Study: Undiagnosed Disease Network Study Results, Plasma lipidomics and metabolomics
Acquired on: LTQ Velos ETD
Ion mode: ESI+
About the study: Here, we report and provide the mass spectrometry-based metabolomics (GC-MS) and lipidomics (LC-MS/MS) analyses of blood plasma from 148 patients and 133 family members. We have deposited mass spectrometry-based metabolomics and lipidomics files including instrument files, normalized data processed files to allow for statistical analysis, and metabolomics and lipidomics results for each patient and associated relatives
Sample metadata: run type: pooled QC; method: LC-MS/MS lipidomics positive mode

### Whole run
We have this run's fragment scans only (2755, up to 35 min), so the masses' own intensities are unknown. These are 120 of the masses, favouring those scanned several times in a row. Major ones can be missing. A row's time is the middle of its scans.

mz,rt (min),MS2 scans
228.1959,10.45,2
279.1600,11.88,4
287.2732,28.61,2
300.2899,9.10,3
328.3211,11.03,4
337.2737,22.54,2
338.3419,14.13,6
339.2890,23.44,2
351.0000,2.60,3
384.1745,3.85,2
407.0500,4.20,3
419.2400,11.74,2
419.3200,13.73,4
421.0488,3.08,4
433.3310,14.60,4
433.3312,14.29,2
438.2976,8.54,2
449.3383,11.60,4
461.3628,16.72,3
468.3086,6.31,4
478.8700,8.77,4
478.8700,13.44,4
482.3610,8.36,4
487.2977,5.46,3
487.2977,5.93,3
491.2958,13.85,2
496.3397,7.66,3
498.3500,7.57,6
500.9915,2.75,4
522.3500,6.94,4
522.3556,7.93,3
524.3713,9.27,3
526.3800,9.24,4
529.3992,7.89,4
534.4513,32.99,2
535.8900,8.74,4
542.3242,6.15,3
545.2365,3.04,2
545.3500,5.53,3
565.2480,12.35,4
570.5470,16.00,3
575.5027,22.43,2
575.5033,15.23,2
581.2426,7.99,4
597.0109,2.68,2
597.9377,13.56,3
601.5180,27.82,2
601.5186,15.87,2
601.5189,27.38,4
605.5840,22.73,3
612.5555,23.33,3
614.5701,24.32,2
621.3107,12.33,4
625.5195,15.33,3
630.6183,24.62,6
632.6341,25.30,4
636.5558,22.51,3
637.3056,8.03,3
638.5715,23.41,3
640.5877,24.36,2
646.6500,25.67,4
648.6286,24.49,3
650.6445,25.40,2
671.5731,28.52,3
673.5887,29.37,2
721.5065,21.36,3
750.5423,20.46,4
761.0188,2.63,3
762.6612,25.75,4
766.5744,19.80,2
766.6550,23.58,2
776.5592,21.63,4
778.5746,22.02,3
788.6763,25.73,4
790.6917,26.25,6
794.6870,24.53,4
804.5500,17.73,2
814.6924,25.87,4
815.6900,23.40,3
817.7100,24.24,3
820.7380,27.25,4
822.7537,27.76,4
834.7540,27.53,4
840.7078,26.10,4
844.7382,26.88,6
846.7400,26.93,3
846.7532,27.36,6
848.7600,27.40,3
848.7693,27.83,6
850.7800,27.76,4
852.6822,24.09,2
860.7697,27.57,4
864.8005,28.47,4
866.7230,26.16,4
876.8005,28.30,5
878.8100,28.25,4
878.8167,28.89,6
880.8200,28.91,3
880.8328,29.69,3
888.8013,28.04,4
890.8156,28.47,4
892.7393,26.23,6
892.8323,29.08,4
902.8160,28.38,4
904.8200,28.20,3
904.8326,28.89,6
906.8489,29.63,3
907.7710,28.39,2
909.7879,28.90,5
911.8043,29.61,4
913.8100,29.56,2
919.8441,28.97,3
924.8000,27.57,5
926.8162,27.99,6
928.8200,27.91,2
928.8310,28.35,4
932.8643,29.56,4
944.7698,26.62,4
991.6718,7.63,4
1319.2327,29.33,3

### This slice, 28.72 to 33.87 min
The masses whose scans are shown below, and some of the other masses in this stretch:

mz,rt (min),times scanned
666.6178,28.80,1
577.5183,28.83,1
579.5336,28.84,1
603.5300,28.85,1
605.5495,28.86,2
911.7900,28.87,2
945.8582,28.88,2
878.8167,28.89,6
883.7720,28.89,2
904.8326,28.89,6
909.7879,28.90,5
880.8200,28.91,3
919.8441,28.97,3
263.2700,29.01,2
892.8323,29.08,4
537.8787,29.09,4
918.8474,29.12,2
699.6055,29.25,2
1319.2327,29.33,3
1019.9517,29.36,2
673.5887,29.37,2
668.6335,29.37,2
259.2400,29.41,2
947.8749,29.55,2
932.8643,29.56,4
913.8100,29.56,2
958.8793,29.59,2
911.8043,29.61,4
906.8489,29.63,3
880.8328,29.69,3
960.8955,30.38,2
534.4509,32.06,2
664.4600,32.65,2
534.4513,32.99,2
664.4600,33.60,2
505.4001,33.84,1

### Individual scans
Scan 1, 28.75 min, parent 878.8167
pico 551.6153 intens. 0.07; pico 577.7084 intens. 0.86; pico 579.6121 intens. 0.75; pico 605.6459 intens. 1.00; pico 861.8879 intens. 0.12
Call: Ion formula probably C55H108NO6+.

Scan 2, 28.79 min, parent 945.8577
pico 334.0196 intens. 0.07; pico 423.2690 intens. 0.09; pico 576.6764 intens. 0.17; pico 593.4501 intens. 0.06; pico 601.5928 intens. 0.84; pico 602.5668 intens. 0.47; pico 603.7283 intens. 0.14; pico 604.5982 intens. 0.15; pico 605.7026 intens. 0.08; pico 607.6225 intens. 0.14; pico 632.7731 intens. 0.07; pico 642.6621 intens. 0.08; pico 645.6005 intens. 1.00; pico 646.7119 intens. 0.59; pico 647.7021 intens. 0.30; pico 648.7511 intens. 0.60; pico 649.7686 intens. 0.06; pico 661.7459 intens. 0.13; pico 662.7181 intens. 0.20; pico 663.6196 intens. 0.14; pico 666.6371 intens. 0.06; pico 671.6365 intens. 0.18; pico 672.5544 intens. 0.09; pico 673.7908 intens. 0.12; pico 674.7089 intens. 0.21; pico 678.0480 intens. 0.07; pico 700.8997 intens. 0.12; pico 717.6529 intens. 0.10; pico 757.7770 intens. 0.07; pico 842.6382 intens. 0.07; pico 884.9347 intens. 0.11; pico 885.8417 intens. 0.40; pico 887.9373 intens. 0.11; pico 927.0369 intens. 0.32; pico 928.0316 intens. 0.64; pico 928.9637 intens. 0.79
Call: Ion formula probably C59H113N2O6+. This ion alone may not settle the call.

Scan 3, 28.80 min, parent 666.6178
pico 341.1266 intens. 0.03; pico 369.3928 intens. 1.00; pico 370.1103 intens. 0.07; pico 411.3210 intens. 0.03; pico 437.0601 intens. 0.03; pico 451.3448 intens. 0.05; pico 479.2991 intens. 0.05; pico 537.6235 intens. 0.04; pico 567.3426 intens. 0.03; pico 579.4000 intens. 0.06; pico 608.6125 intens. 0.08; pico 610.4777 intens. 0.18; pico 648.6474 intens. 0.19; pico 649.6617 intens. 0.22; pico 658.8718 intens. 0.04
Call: Ion formula probably C45H80NO2+. This scan alone may not settle the call. Some main peaks are unassigned, so the spectrum may be mixed.

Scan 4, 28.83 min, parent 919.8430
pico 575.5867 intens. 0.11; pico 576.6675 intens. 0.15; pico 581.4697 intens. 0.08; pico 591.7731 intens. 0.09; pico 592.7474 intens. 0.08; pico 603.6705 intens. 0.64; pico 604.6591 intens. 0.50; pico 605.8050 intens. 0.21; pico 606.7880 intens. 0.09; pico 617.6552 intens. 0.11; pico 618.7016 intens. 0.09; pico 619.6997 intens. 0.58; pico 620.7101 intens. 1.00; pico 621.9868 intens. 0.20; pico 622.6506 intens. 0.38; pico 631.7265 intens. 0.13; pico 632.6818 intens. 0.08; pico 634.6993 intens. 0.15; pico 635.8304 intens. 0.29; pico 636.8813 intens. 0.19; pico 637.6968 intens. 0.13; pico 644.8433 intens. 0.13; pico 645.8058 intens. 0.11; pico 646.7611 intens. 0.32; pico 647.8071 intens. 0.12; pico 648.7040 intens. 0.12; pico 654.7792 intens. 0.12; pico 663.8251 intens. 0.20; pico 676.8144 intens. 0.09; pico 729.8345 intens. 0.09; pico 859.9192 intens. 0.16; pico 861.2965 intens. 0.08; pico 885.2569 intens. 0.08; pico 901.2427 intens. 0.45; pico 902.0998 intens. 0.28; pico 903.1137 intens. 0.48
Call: Ion formula probably C57H111N2O6+. This ion alone may not settle the call.

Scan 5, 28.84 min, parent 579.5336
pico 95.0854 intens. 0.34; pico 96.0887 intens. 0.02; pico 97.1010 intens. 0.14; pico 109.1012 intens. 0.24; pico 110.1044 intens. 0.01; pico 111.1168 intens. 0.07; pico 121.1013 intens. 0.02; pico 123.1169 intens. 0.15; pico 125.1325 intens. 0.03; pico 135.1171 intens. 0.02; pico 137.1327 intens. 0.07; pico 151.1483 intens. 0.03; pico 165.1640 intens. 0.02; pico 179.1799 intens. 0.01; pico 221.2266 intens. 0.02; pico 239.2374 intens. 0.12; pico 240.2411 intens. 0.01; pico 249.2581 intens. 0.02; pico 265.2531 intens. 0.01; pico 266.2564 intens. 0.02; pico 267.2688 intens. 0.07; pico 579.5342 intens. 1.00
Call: Ion formula probably C37H71O4+.
Peak formulas, by exact mass: 579.5342 = C37H71O4+ precursor | 267.2688 = C18H35O+ | 249.2581 = C18H33+ | 239.2374 = C16H31O+ | 221.2266 = C16H29+ | 165.1640 = C12H21+ | 151.1483 = C11H19+ | 137.1327 = C10H17+ | 135.1171 = C10H15+ | 125.1325 = C9H17+ | 123.1169 = C9H15+ | 121.1013 = C9H13+ | 111.1168 = C8H15+ | 109.1012 = C8H13+ | 97.1010 = C7H13+ | 95.0854 = C7H11+

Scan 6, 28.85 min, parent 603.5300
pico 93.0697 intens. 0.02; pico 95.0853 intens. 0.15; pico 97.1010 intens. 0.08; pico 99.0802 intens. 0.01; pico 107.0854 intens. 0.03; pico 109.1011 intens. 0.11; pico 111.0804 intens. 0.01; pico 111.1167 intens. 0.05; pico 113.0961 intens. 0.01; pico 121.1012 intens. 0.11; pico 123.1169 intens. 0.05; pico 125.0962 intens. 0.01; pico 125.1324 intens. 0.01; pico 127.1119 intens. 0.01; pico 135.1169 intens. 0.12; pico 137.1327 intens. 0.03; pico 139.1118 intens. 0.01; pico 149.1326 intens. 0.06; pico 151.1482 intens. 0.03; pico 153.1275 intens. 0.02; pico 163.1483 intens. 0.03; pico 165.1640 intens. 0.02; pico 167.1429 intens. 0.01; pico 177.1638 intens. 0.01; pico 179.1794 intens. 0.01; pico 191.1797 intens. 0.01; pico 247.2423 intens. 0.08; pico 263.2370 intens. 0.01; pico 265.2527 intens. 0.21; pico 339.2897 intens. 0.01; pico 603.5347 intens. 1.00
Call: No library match. No formula scored well. Fragments with one fitting formula: 165.1640 C12H21+, 163.1483 C12H19+, 153.1275 C10H17O+, 151.1482 C11H19+, 149.1326 C11H17+, 139.1118 C9H15O+, 137.1327 C10H17+, 135.1169 C10H15+, 123.1169 C9H15+, 121.1012 C9H13+, 111.1167 C8H15+, 111.0804 C7H11O+, 109.1011 C8H13+, 107.0854 C8H11+, 97.1010 C7H13+, 95.0853 C7H11+, 93.0697 C7H9+.

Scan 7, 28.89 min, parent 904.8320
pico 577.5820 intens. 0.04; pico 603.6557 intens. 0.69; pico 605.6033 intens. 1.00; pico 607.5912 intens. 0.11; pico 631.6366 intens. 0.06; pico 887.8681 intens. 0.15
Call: Ion formula probably C57H110NO6+.

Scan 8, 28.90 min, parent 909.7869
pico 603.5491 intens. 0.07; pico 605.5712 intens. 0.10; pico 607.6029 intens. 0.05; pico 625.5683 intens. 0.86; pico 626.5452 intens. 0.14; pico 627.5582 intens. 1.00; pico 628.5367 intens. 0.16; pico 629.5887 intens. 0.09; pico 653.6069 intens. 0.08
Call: Ion formula C57H106NaO6+; adduct and structure open. This scan alone may not settle the call.

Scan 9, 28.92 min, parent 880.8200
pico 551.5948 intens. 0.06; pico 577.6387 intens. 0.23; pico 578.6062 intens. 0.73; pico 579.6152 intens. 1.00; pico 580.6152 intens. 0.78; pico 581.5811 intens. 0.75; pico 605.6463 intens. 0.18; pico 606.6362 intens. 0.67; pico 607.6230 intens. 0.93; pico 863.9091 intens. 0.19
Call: Ion formula probably C55H108NO6+. The selected precursor is its M+2 isotope peak.

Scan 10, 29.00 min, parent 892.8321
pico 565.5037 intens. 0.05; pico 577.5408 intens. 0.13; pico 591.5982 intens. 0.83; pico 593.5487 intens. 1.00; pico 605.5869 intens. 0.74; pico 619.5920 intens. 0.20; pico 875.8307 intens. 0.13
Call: Ion formula probably C56H110NO6+. Class: Glycerolipids.
Peak formulas, by exact mass: 605.5869 = C40H77O3+ | 593.5487 = C38H73O4+

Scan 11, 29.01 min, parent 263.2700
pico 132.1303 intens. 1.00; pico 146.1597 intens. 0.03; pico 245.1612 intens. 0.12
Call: Ion formula probably C14H35N2O2+. This scan alone may not settle the call. Some main peaks are unassigned, so the spectrum may be mixed.

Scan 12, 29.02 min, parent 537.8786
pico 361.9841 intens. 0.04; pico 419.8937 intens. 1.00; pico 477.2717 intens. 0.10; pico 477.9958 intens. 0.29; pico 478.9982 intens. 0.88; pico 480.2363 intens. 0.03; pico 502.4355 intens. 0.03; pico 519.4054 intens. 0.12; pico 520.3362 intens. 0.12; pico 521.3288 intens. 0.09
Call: Likely inorganic or metal-containing ion. This scan alone may not settle the call.

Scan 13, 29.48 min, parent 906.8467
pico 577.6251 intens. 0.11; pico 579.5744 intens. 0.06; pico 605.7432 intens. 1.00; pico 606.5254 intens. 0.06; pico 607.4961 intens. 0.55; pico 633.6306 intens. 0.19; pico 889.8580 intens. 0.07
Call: Ion formula probably C57H112NO6+.

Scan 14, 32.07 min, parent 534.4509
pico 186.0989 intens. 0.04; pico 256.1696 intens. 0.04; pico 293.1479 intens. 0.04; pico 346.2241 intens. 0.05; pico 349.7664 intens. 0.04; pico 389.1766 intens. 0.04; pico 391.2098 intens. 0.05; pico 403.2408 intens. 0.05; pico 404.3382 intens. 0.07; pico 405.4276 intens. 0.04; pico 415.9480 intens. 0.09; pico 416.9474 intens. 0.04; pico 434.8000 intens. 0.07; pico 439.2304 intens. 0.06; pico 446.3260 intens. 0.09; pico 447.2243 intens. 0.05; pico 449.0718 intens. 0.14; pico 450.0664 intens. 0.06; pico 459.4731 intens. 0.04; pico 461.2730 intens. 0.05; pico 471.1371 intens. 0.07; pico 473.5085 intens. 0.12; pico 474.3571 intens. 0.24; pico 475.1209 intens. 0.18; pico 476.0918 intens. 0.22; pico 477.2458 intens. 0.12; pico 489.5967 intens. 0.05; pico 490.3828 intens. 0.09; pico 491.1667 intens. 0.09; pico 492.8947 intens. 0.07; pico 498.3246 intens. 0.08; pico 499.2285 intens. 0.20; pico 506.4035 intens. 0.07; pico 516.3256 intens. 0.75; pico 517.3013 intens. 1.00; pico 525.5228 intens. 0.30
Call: Ion formula probably C33H60NO4+. This scan alone may not settle the call.

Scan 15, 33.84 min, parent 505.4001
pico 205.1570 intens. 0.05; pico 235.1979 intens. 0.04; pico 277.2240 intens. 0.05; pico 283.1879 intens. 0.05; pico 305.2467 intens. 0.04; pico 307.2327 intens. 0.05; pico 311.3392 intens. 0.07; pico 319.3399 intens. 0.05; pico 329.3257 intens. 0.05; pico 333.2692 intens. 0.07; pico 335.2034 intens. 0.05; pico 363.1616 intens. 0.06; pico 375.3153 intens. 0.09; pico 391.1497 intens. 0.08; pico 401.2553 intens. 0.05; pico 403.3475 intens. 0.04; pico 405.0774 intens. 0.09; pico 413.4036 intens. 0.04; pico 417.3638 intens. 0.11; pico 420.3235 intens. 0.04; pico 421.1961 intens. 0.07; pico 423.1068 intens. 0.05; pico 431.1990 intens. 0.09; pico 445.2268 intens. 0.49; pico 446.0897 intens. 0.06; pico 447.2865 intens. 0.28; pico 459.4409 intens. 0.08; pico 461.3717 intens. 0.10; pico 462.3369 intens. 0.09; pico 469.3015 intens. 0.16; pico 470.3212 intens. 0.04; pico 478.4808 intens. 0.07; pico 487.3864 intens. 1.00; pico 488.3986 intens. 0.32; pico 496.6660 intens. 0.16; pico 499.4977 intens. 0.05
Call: Ion formula probably C30H53N2O4+.

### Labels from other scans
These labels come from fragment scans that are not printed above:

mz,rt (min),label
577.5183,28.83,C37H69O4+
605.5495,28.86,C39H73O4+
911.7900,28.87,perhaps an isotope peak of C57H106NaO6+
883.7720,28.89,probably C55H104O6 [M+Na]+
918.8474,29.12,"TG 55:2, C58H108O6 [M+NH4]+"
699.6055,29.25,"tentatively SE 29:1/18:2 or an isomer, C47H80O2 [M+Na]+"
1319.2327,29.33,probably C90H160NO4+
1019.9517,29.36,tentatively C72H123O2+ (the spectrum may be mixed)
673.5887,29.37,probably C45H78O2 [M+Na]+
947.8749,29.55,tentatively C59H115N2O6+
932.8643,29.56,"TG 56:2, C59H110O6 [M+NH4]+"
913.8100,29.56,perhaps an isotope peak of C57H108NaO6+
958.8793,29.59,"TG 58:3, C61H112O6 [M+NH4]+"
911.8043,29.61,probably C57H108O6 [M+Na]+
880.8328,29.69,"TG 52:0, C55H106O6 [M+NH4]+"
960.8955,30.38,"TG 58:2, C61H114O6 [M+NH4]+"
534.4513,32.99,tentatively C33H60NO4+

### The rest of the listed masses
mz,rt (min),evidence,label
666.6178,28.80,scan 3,tentatively C45H80NO2+ (the spectrum may be mixed)
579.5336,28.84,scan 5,tentatively C37H71O4+
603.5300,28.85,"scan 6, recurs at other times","unlabelled (perhaps background, or a peak's tail)"
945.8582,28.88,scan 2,tentatively C59H113N2O6+
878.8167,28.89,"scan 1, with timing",probably [M+NH4]+ of the molecule that gives 883.7720 (C55H104O6)
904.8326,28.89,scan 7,tentatively C57H110NO6+
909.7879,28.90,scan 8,probably C57H106NaO6+
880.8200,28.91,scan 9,perhaps an isotope peak of C55H108NO6+
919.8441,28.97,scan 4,tentatively C57H111N2O6+
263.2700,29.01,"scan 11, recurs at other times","tentatively C14H35N2O2+ (the spectrum may be mixed) (perhaps background, or a peak's tail)"
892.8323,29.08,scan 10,tentatively C56H110NO6+
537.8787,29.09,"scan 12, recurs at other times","probably an inorganic or metal-containing ion (perhaps background, or a peak's tail)"
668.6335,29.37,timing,probably [M+NH4]+ of the molecule that gives 673.5887 (C45H78O2)
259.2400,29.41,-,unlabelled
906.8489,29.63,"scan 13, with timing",probably [M+NH4]+ of the molecule that gives 911.8043 (C57H108O6)
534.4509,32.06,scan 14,tentatively C33H60NO4+
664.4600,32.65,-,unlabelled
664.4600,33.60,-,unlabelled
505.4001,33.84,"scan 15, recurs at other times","tentatively C30H53N2O4+ (perhaps background, or a peak's tail)"

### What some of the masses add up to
- At 28.89 min, 2 masses probably come from one molecule, C55H104O6: 883.7720 [M+Na]+ and 878.8167 [M+NH4]+.
- At 29.37 min, 2 masses probably come from one molecule, C45H78O2: 673.5887 [M+Na]+ and 668.6335 [M+NH4]+.
- At 29.61 min, 2 masses probably come from one molecule, C57H108O6: 911.8043 [M+Na]+ and 906.8489 [M+NH4]+.